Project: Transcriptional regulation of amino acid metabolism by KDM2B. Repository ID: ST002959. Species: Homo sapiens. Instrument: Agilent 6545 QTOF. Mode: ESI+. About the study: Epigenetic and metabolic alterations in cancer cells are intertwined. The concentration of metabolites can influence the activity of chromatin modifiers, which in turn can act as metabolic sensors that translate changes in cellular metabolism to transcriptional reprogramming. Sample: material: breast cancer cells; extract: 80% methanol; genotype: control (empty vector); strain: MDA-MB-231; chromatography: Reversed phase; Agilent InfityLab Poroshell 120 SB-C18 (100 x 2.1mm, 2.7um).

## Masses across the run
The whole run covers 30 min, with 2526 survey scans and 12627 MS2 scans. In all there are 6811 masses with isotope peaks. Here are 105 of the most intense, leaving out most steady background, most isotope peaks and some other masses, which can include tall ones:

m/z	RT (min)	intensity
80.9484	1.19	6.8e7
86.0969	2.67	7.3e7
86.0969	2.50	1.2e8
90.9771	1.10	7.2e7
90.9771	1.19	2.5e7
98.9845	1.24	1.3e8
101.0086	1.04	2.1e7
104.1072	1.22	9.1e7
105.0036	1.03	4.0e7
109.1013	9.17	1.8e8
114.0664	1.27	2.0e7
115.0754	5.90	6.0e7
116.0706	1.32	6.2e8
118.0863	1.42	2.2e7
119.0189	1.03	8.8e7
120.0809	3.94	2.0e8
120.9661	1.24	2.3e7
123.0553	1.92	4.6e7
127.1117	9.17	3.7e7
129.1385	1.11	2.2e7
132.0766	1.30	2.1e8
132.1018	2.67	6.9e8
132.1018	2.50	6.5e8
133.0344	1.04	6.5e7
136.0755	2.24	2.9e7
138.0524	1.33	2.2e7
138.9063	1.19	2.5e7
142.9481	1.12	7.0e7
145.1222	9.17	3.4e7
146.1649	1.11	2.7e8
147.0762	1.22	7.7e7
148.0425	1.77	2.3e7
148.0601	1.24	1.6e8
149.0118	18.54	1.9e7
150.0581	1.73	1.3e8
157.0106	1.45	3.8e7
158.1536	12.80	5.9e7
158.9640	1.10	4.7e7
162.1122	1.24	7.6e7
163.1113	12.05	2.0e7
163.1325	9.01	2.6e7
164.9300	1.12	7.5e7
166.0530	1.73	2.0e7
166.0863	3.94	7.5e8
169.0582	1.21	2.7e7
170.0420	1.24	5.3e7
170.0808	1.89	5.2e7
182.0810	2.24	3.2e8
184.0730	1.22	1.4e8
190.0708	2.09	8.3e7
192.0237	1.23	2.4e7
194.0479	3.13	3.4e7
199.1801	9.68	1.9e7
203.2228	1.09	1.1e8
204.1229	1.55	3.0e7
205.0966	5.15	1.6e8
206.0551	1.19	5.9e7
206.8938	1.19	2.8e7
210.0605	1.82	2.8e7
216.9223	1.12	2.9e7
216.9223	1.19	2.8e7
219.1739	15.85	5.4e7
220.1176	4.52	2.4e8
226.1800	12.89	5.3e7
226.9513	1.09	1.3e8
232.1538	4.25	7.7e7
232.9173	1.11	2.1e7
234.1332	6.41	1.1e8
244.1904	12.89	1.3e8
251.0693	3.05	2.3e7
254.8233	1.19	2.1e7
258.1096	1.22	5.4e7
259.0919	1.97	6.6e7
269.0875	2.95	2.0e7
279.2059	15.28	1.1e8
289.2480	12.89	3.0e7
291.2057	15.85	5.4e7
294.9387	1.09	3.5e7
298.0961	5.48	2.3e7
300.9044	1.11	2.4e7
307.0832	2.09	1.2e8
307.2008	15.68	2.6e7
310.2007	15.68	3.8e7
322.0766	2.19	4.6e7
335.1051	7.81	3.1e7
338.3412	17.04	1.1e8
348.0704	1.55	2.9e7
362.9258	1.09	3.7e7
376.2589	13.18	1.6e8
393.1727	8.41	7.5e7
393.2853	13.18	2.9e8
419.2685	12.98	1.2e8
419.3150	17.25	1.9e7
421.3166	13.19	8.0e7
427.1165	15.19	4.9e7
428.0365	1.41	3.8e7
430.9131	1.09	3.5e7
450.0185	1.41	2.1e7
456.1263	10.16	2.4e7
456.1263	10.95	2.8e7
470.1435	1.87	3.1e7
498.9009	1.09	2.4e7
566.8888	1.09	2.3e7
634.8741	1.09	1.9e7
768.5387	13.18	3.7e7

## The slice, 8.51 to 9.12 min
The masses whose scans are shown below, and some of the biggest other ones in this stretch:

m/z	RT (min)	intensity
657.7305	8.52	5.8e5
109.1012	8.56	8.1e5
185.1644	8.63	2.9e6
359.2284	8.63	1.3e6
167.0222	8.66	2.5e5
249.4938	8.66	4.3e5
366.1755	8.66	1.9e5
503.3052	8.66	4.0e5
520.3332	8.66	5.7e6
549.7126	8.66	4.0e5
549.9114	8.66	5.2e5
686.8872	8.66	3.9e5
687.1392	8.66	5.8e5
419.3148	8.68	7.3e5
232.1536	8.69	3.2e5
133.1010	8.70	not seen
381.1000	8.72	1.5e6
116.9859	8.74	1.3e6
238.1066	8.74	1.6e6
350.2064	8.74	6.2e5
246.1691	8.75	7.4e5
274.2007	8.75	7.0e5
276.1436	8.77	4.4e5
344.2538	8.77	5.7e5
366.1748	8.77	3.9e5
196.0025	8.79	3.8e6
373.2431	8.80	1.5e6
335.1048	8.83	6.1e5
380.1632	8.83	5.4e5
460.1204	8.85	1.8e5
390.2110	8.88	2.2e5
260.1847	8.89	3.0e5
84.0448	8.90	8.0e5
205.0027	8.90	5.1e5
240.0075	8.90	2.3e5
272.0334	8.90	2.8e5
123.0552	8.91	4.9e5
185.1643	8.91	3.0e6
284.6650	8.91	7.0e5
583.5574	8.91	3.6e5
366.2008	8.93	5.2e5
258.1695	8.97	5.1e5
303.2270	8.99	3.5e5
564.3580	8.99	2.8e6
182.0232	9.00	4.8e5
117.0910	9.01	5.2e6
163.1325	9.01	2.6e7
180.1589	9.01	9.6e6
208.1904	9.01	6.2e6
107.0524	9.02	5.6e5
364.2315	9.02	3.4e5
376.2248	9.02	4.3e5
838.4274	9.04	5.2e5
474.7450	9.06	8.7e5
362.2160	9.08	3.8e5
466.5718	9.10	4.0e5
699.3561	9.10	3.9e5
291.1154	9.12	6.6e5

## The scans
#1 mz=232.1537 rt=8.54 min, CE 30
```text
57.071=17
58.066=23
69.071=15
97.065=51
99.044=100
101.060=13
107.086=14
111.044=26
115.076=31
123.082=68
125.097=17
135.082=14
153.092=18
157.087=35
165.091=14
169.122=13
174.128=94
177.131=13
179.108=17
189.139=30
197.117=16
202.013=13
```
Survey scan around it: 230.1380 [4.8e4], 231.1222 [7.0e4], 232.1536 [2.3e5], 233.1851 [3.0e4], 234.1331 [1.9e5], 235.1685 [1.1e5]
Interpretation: The ion is C11H22NO4+.
Peak formulas, by exact mass: m/z 197.117 C11H17O3+ (H2O + NH3 lost); m/z 169.122 C10H17O2+ (CH5NO2 lost); m/z 165.091 C10H13O2+; m/z 157.087 C8H13O3+ (C3H9NO lost); m/z 153.092 C9H13O2+; m/z 135.082 C9H11O+; m/z 125.097 C8H13O+; m/z 123.082 C8H11O+; m/z 115.076 C6H11O2+; m/z 111.044 C6H7O2+; m/z 107.086 C8H11+; m/z 101.060 C5H9O2+; m/z 99.044 C5H7O2+; m/z 97.065 C6H9O+; m/z 69.071 C5H9+; m/z 57.071 C4H9+

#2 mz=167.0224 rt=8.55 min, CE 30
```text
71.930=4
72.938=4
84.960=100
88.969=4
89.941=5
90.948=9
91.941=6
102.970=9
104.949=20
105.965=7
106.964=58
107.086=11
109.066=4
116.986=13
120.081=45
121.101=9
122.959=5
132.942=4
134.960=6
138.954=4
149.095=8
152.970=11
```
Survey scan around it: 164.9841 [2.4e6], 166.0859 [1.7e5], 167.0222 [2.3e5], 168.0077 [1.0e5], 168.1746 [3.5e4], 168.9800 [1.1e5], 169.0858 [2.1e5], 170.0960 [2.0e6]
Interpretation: Reads as inorganic or metal-containing ion.

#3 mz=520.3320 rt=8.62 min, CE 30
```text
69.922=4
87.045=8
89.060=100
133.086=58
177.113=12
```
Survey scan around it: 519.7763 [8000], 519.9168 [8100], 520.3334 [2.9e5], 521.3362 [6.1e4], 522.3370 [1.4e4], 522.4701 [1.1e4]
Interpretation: Neutral formula C22H46O12 ([M+NH4]+); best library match undecaethylene glycol, SMILES OCCOCCOCCOCCOCCOCCOCCOCCOCCOCCOCCO. A positional isomer or stereoisomer could give the same spectrum.
Peak formulas, by exact mass: m/z 177.113 C8H17O4+ (piece *CCOCCOCCOCCO); m/z 133.086 C6H13O3+ (piece *CCOCCOCCO); m/z 89.060 C4H9O2+ (piece *CCOCCO); m/z 87.045 C4H7O2+

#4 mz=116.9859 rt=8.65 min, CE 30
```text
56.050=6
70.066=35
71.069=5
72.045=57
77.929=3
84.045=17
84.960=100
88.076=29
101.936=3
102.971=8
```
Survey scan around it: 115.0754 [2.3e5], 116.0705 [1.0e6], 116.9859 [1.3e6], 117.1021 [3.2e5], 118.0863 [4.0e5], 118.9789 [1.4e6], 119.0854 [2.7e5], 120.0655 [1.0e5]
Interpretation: Neutral losses: CH4O to 84.960. No confident formula. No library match.

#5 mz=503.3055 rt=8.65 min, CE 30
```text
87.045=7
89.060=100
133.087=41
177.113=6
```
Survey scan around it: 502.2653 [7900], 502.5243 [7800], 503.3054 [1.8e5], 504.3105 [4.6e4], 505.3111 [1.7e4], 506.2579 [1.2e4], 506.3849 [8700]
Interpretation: Appears at about the same time as scan 3, and the two masses fit one molecule, C22H46O12, as [M+NH4]+ there and [M+H]+ here. undecaethylene glycol, C22H46O12, [M+H]+, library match (level 2). SMILES OCCOCCOCCOCCOCCOCCOCCOCCOCCOCCOCCO Isomers are not excluded.
Peak formulas, by exact mass: m/z 177.113 C8H17O4+ (piece *CCOCCOCCOCCO); m/z 133.087 C6H13O3+ (piece *CCOCCOCCO); m/z 89.060 C4H9O2+ (piece *CCOCCO); m/z 87.045 C4H7O2+

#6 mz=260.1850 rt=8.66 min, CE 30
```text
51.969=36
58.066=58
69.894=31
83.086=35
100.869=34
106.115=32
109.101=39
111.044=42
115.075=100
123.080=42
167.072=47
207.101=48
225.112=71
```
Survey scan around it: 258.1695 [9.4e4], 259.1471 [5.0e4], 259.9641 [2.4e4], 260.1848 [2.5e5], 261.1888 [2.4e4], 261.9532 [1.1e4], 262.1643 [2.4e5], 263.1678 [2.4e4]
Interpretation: Best ion formula, uncertain: C13H26NO4+.
Peak formulas, by exact mass: m/z 123.080 C8H11O+; m/z 115.075 C6H11O2+; m/z 111.044 C6H7O2+; m/z 109.101 C8H13+; m/z 83.086 C6H11+; m/z 58.066 C3H8N+

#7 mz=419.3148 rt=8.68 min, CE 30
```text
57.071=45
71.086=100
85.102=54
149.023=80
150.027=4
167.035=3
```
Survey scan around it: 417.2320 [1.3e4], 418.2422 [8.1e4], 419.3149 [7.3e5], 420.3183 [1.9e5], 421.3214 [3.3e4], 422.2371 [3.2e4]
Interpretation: Fragments with one fitting formula: 85.102 C6H13+, 71.086 C5H11+. No confident formula. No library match.

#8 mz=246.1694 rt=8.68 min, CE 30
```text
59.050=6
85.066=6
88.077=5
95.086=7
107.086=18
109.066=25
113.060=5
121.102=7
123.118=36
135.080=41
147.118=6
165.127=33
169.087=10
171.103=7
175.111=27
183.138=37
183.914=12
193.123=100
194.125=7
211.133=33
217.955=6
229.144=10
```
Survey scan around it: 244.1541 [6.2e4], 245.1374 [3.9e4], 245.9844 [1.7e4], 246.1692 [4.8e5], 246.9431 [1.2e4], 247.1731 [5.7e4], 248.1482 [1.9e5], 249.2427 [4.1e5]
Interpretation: C12H24NO4+; most likely C12H20O4 as [M+NH4]+. No structure assigned.
Ranked candidates for C12H20O4 [M+NH4]+: 4-hydroxy-3,5-dimethyl-6-[(2S)-4-oxopentan-2-yl]oxan-2-one, CC(=O)CC(C)C1OC(=O)C(C)C(O)C1C, p=0.15; not listed, p=0.85
Peak formulas, by exact mass: m/z 229.144 C12H21O4+ (NH3 lost); m/z 211.133 C12H19O3+ (H2O + NH3 lost); m/z 193.123 C12H17O2+ (2 H2O + NH3 lost); m/z 183.138 C11H19O2+ (CH5NO2 lost); m/z 171.103 C9H15O3+ (C3H9NO lost); m/z 169.087 C9H13O3+; m/z 147.118 C11H15+; m/z 135.080 C9H11O+; m/z 123.118 C9H15+; m/z 121.102 C9H13+; m/z 113.060 C6H9O2+; m/z 109.066 C7H9O+; m/z 107.086 C8H11+; m/z 95.086 C7H11+; m/z 85.066 C5H9O+; m/z 59.050 C3H7O+

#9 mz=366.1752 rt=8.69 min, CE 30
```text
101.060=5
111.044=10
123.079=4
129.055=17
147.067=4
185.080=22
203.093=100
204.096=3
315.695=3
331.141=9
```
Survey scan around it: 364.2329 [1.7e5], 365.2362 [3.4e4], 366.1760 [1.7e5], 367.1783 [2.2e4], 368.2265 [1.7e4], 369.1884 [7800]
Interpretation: C15H28NO9+; most likely C15H24O9 as [M+NH4]+. No structure assigned.
Ranked candidates for C15H24O9 [M+NH4]+: O=C(O)CCCCC(=O)OCC(CO)OC(=O)CCCCC(=O)O, p=0.30; O=C(O)CCCCC(=O)OCC(O)COC(=O)CCCCC(=O)O (in silico), p=0.10; not listed, p=0.60
Peak formulas, by exact mass: m/z 331.141 C15H23O8+ (H2O + NH3 lost); m/z 203.093 C9H15O5+; m/z 129.055 C6H9O3+; m/z 111.044 C6H7O2+; m/z 101.060 C5H9O2+

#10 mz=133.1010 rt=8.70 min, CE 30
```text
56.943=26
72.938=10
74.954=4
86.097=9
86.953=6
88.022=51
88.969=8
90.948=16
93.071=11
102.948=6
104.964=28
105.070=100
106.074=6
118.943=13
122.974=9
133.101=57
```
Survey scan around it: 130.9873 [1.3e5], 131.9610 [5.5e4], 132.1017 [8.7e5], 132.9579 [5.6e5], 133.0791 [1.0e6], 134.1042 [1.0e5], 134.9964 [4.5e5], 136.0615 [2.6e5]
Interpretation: The ion is C10H13+.

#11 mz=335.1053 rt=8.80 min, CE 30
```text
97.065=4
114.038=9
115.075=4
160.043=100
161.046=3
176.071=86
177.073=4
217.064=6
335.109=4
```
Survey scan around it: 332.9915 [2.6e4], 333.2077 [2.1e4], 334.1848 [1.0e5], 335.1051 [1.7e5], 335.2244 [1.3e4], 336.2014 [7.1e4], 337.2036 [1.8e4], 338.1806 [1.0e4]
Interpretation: Penicillin G, C16H18N2O4S, [M+H]+, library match (level 2). SMILES CC1(C)SC2C(NC(=O)Cc3ccccc3)C(=O)N2C1C(=O)O Stereochemistry is not determined.
Peak formulas, by exact mass: m/z 335.109 C16H19N2O4S+ precursor; m/z 176.071 C10H10NO2+; m/z 160.043 C6H10NO2S+; m/z 114.038 C5H8NS+

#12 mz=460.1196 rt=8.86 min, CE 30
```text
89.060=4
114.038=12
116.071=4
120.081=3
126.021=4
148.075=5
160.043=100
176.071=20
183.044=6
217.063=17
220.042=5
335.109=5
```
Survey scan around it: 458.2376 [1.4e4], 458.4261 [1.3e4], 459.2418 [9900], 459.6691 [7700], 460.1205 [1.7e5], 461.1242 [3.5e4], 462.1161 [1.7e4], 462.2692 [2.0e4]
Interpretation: C18H26N3O7S2+; most likely C18H25N3O7S2 as [M+H]+. No structure assigned.
Ranked candidates for C18H25N3O7S2 [M+H]+: CC1(C)SC(C(NC(=O)Cc2ccccc2)C(=O)NCCS(=O)(=O)O)NC1C(=O)O (in silico), p=0.20; not listed, p=0.80
Peak formulas, by exact mass: m/z 176.071 C10H10NO2+; m/z 160.043 C6H10NO2S+; m/z 148.075 C9H10NO+; m/z 116.071 C5H10NO2+; m/z 114.038 C5H8NS+

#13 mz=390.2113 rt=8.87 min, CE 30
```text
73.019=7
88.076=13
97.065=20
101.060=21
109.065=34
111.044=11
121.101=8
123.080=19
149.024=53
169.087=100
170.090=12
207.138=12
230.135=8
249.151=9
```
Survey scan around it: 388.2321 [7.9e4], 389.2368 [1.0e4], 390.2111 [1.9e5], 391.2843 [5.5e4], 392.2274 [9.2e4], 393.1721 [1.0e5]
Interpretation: The ion is C18H32NO8+.
Peak formulas, by exact mass: m/z 207.138 C13H19O2+; m/z 169.087 C9H13O3+; m/z 149.024 C8H5O3+; m/z 123.080 C8H11O+; m/z 121.101 C9H13+; m/z 111.044 C6H7O2+; m/z 109.065 C7H9O+; m/z 101.060 C5H9O2+; m/z 97.065 C6H9O+

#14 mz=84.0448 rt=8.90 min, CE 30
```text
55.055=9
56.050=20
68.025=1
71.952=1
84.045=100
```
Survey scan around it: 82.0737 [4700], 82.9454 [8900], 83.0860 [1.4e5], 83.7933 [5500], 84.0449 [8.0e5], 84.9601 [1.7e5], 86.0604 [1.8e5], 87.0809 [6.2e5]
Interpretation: Neutral losses: CO to 56.050. Fragments with one fitting formula: 56.050 C3H6N+. No confident formula. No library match.

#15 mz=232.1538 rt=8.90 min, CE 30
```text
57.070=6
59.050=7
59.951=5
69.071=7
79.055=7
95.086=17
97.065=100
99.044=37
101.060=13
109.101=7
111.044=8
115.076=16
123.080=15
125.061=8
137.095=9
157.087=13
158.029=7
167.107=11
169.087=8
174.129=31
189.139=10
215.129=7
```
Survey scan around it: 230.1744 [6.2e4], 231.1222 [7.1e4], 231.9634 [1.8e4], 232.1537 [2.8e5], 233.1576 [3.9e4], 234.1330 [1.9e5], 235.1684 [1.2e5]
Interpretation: C11H22NO4+; most likely C11H18O4 as [M+NH4]+. No structure assigned.
Peak formulas, by exact mass: m/z 215.129 C11H19O4+ (NH3 lost); m/z 169.087 C9H13O3+; m/z 167.107 C10H15O2+; m/z 157.087 C8H13O3+ (C3H9NO lost); m/z 125.061 C7H9O2+; m/z 123.080 C8H11O+; m/z 115.076 C6H11O2+; m/z 111.044 C6H7O2+; m/z 109.101 C8H13+; m/z 101.060 C5H9O2+; m/z 99.044 C5H7O2+; m/z 97.065 C6H9O+; m/z 95.086 C7H11+; m/z 79.055 C6H7+; m/z 69.071 C5H9+; m/z 59.050 C3H7O+; m/z 57.070 C4H9+

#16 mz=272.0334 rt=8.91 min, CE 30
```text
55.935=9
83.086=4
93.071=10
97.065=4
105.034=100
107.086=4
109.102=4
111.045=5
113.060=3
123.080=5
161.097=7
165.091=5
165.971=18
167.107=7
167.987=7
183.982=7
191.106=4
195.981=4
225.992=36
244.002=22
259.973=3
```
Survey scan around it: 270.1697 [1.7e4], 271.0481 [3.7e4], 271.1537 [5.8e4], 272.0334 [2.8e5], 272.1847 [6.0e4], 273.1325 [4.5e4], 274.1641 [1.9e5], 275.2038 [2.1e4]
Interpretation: Neutral losses: C2H6O to 225.992. Fragments with one fitting formula: 93.071 C7H9+. Formula candidates: C9H10N3O5S+ 0.09. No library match.

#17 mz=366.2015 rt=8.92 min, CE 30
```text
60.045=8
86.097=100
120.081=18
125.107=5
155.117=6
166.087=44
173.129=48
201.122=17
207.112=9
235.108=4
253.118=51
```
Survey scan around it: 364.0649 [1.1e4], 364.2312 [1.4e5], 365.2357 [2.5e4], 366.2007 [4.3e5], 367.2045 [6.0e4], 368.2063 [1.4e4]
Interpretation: C18H28N3O5+; most likely C18H27N3O5 as [M+H]+. No structure assigned.
Ranked candidates for C18H27N3O5 [M+H]+: Ile-Ser-Phe, CCC(C)C(N)C(=O)NC(CO)C(=O)NC(Cc1ccccc1)C(=O)O, p=0.50; Leu-Ser-Phe, CC(C)CC(N)C(=O)NC(CO)C(=O)NC(Cc1ccccc1)C(=O)O, p=0.12; not listed, p=0.38
Peak formulas, by exact mass: m/z 173.129 C8H17N2O2+; m/z 166.087 C9H12NO2+; m/z 125.107 C7H13N2+; m/z 120.081 C8H10N+; m/z 86.097 C5H12N+; m/z 60.045 C2H6NO+

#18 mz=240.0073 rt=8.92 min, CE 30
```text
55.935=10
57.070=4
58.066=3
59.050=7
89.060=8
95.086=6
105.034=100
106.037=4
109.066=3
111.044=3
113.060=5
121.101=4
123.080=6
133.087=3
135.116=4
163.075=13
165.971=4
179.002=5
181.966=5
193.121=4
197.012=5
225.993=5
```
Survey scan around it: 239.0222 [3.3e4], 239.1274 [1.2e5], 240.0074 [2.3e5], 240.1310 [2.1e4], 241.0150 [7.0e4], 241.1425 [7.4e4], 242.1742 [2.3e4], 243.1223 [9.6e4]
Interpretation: Formula candidates: C8H6N3O4S+ 0.09. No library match.

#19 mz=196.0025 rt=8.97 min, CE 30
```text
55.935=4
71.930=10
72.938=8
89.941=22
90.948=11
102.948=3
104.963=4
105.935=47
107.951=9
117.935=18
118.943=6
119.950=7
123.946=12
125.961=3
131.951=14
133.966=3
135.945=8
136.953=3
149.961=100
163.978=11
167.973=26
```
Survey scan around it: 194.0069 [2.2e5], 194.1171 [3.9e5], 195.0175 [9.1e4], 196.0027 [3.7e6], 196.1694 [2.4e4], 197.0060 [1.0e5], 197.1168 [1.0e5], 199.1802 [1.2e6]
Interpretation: Reads as inorganic or metal-containing ion.

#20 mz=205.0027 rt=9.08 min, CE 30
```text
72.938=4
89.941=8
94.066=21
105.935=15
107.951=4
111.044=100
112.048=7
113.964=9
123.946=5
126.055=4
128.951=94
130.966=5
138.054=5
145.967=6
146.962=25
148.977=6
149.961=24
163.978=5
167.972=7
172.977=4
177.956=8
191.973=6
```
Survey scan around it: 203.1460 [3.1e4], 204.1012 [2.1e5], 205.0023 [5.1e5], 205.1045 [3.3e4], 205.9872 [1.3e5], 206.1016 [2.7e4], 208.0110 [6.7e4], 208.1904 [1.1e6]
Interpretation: Reads as inorganic or metal-containing ion.

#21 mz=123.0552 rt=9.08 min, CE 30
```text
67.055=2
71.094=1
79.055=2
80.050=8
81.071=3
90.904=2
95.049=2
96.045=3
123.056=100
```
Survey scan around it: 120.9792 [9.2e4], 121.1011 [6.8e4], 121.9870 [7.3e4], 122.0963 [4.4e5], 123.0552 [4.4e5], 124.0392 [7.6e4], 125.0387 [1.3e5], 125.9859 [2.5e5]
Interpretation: [M+H]+ of C6H6N2O; probably Nicotinamide, NC(=O)c1cccnc1 or a near isomer.
Ranked candidates for C6H6N2O [M+H]+: Nicotinamide, NC(=O)c1cccnc1, p=0.44; Isonicotinamide, NC(=O)c1ccncc1, p=0.05; not listed, p=0.51
Peak formulas, by exact mass: m/z 123.056 C6H7N2O+ precursor; m/z 96.045 C5H6NO+ (HCN lost); m/z 80.050 C5H6N+ (HNCO lost); m/z 67.055 C5H7+ (CN2O lost)

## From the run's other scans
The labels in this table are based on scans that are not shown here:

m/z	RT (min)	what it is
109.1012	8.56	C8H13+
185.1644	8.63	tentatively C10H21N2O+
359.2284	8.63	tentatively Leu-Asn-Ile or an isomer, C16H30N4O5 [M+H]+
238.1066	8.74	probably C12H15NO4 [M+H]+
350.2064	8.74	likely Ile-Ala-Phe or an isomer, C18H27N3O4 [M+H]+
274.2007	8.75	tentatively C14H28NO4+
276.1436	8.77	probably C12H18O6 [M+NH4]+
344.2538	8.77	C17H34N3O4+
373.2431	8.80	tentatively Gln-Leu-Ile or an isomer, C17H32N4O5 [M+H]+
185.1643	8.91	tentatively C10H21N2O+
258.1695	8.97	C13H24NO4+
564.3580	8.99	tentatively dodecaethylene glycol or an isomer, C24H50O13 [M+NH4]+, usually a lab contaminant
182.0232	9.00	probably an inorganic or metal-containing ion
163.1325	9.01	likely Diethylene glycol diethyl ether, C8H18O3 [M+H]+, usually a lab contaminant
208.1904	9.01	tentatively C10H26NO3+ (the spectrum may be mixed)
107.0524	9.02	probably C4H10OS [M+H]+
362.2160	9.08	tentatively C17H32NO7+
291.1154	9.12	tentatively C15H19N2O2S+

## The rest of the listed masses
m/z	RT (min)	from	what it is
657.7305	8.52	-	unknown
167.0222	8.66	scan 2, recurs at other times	probably an inorganic or metal-containing ion (perhaps background, or a peak's tail)
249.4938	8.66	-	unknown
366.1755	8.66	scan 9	probably C15H24O9 [M+NH4]+
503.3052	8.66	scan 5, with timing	probably [M+H]+ of the molecule that gives 520.3332 (putatively undecaethylene glycol), usually a lab contaminant
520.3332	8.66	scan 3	putatively undecaethylene glycol, C22H46O12 [M+NH4]+, usually a lab contaminant
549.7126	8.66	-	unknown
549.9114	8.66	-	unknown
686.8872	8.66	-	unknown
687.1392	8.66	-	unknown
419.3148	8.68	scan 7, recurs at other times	unknown (perhaps background, or a peak's tail)
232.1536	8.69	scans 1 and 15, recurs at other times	probably C11H18O4 [M+NH4]+ (perhaps background, or a peak's tail)
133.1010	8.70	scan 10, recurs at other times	probably C10H13+ (not in the survey scan, so doubtful) (perhaps background, or a peak's tail)
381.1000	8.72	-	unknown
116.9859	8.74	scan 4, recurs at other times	unknown (perhaps background, or a peak's tail)
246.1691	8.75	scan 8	probably C12H20O4 [M+NH4]+
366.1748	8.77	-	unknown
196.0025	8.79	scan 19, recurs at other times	probably an inorganic or metal-containing ion (perhaps background, or a peak's tail)
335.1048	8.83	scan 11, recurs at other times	putatively Penicillin G, C16H18N2O4S [M+H]+ (perhaps background, or a peak's tail)
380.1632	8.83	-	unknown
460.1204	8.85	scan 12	probably C18H25N3O7S2 [M+H]+
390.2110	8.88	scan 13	C18H32NO8+
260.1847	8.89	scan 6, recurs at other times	tentatively C13H26NO4+ (perhaps background, or a peak's tail)
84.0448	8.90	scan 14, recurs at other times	unknown (perhaps background, or a peak's tail)
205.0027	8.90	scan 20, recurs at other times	probably an inorganic or metal-containing ion (perhaps background, or a peak's tail)
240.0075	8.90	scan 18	unknown
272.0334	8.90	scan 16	unknown
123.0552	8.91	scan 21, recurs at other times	likely Nicotinamide or an isomer, C6H6N2O [M+H]+ (perhaps background, or a peak's tail)
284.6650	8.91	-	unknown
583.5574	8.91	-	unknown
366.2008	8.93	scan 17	probably C18H27N3O5 [M+H]+
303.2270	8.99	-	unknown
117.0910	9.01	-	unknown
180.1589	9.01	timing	probably [M+NH4]+ of the molecule that gives 163.1325 (likely Diethylene glycol diethyl ether), usually a lab contaminant
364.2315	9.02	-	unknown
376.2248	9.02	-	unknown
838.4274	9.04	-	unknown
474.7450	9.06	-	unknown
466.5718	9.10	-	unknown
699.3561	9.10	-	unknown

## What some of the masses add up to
- At 8.66 min, 2 masses probably come from one molecule, putatively undecaethylene glycol (C22H46O12), usually a lab contaminant: 520.3332 [M+NH4]+ and 503.3052 [M+H]+.
- At 9.01 min, 2 masses probably come from one molecule, likely Diethylene glycol diethyl ether (C8H18O3), usually a lab contaminant: 163.1325 [M+H]+ and 180.1589 [M+NH4]+.